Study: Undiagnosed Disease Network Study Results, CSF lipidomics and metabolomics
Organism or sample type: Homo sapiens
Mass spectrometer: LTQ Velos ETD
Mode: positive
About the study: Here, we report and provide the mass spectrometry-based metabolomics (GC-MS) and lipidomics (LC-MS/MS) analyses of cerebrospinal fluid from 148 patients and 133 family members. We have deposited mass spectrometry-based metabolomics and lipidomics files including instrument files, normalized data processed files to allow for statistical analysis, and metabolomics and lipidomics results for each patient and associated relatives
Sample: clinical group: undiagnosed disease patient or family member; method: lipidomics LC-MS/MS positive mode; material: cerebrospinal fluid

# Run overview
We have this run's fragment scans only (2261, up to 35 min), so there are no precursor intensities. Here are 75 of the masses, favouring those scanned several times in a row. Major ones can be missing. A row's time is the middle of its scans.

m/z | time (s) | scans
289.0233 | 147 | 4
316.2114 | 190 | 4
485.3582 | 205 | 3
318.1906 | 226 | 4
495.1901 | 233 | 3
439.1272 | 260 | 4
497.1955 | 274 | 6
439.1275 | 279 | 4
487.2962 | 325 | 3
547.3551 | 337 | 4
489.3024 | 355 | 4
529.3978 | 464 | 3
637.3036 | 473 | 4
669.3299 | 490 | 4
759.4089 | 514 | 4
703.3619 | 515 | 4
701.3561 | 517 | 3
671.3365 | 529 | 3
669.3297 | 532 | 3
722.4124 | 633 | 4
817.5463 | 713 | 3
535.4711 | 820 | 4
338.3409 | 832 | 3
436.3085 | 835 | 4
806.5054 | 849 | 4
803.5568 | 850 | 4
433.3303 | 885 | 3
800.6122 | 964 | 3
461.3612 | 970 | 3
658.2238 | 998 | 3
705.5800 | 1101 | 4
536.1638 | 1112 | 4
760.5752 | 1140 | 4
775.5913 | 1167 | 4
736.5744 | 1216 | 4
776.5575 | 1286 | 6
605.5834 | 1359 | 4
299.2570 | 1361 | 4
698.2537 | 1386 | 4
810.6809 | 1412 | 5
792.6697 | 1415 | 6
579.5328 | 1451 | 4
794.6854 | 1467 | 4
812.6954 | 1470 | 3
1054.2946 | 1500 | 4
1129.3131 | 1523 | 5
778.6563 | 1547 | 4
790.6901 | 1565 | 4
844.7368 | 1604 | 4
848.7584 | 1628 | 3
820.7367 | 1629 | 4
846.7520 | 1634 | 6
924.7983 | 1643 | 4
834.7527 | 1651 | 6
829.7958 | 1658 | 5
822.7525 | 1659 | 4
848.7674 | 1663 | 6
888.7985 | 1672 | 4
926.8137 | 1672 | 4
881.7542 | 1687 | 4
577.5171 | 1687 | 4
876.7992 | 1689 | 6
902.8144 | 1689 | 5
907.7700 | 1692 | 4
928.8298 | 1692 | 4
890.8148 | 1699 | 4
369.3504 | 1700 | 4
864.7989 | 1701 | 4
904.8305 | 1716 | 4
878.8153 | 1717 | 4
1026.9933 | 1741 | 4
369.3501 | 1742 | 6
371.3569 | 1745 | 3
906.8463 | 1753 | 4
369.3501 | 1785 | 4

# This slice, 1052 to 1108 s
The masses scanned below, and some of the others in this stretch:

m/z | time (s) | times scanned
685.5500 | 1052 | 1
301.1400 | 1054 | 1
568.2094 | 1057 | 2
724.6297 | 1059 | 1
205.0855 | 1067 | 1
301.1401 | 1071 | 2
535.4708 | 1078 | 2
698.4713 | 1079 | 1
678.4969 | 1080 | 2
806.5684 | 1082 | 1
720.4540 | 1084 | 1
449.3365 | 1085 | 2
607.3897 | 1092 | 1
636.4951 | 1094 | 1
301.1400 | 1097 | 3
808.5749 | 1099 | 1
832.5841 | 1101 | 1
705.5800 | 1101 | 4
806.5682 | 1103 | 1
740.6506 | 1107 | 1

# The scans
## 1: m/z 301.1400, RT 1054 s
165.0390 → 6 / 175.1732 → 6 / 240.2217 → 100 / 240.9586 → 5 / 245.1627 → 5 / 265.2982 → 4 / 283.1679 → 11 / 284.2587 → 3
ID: Ion formula C16H22NaO4+; adduct and structure open. This ion alone may not settle the call.

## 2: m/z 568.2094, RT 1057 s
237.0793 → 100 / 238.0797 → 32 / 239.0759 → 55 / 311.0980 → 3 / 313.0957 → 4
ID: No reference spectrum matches. Formula candidates: C29H34N3O7S+ 0.16.

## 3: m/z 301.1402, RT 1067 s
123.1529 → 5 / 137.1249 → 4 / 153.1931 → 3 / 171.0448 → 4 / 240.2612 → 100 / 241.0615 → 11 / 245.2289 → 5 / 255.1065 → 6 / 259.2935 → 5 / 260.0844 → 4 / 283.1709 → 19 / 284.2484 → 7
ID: Tentative composition C16H22NaO4+. This scan alone may not settle the call.

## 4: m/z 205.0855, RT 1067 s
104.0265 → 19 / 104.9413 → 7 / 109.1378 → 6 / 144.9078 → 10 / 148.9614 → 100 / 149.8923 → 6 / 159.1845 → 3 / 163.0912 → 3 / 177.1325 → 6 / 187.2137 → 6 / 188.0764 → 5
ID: Tentative composition C12H13O3+. This scan alone may not settle the call. Some main peaks are unassigned, so the spectrum may be mixed.

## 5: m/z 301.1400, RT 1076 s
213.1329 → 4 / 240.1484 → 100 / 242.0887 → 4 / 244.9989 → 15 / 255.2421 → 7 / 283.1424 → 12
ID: Tentative composition C16H22NaO4+. Estimated probability 0.71.
Possible structures for C16H22O4 [M+Na]+ (probability):
  Dibutyl phthalate, CCCCOC(=O)c1ccccc1C(=O)OCCCC 9%
  MEHP, CCCCC(CC)COC(=O)c1ccccc1C(=O)O 4%
  other 87%
Peak formulas, by exact mass:
  240.1484 C15H21NaO+•

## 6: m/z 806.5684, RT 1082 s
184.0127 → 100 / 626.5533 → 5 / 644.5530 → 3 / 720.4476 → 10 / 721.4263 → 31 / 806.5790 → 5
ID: Tentative composition C46H81NO8P+. This scan alone may not settle the call. Estimated probability 0.75.

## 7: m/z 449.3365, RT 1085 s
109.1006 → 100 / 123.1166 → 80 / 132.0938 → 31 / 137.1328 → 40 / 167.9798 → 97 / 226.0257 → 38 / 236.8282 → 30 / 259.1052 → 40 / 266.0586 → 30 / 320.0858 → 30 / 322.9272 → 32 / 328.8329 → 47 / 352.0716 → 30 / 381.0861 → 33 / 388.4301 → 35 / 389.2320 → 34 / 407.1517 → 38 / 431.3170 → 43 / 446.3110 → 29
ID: Tentative composition C26H45N2O4+. This scan alone may not settle the call.

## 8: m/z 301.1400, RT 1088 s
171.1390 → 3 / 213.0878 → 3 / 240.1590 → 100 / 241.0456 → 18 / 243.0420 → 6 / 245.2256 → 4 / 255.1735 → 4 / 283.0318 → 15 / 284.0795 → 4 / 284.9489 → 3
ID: Ion formula C16H22NaO4+; adduct and structure open. This ion alone may not settle the call.

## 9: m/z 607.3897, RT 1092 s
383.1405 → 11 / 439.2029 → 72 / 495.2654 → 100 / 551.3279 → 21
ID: Likely formula C38H55O4P ([M+H]+, ion C38H56O4P+). Estimated probability 0.88.
Possible structures for C38H55O4P [M+H]+ (probability):
  CC(C)(C)c1ccc(OP(=O)(Oc2ccc(C(C)(C)C)cc2C(C)(C)C)Oc2ccc(C(C)(C)C)cc2C(C)(C)C)cc1 (in silico) 16%
  (2-tert-butylphenyl) bis(2,4-ditert-butylphenyl) phosphate, CC(C)(C)c1ccc(OP(=O)(Oc2ccccc2C(C)(C)C)Oc2ccc(C(C)(C)C)cc2C(C)(C)C)c(C(C)(C)C)c1 4%
  other 80%
Peak formulas, by exact mass:
  383.1405 C22H24O4P+
  439.2029 C26H32O4P+
  495.2654 C30H40O4P+
  551.3279 C34H48O4P+ (C4H8 lost)

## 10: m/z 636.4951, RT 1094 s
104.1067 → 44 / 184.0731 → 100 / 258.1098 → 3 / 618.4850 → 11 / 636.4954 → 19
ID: LPC 26:0, C34H70NO7P, [M+H]+ (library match). Branching and the place of the chain on the backbone are not determined.
Peak formulas, by exact mass:
  104.1067 C5H14NO+
  184.0731 C5H15NO4P+
  636.4954 C34H71NO7P+ precursor

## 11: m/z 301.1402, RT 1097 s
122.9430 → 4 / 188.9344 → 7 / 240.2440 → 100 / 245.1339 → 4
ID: Tentative composition C16H22NaO4+. This ion alone may not settle the call.

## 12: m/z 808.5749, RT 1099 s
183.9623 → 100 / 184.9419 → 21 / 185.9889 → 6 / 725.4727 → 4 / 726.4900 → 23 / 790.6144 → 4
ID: Tentative composition C46H81NO8P+. What was isolated is the M+2 isotope of that ion.

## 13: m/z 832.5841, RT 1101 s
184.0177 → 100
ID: Ion formula C48H83NO8P+; adduct and structure open. This scan alone may not settle the call. Some main peaks are unassigned, so the spectrum may be mixed.

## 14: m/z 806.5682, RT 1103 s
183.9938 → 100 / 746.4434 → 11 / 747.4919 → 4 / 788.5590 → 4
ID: Tentatively the lipid PC 38:6 (C46H80NO8P, [M+H]+). This scan alone may not settle the call. Estimated probability 0.66.
Peak formulas, by exact mass:
  747.4919 C43H72O8P+ (C3H9N lost)
  788.5590 C46H79NO7P+ (H2O lost)

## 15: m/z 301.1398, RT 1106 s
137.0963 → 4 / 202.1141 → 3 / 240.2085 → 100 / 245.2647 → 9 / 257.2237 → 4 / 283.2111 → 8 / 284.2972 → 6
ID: Ion formula C16H22NaO4+; adduct and structure open. This ion alone may not settle the call.

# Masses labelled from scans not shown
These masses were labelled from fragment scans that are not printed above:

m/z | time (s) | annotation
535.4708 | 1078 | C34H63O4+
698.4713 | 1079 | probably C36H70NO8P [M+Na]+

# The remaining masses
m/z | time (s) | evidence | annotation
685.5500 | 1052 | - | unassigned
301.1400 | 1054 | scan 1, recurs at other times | probably C16H22NaO4+ (perhaps background, or a peak's tail)
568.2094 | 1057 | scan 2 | unassigned
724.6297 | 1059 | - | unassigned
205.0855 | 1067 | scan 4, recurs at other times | tentatively C12H13O3+ (the spectrum may be mixed) (perhaps background, or a peak's tail)
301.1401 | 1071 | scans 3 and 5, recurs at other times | tentatively C16H22NaO4+ (perhaps background, or a peak's tail)
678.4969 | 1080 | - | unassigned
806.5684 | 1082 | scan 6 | tentatively C46H81NO8P+
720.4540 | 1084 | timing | probably [M+2Na-H]+ of the molecule that gives 698.4713 (C36H70NO8P)
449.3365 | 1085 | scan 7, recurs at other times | tentatively C26H45N2O4+ (perhaps background, or a peak's tail)
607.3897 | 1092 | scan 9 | probably C38H55O4P [M+H]+
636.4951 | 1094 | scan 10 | putatively LPC 26:0, C34H70NO7P [M+H]+
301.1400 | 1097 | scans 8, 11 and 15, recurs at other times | probably C16H22NaO4+ (perhaps background, or a peak's tail)
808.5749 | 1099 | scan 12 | perhaps an isotope peak of C46H81NO8P+
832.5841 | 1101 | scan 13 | probably C48H83NO8P+ (the spectrum may be mixed)
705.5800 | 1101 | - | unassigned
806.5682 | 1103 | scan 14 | tentatively PC 38:6, C46H80NO8P [M+H]+
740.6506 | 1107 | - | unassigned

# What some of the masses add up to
- At 1079 s, 2 masses probably come from one molecule, C36H70NO8P: 698.4713 [M+Na]+ and 720.4540 [M+2Na-H]+.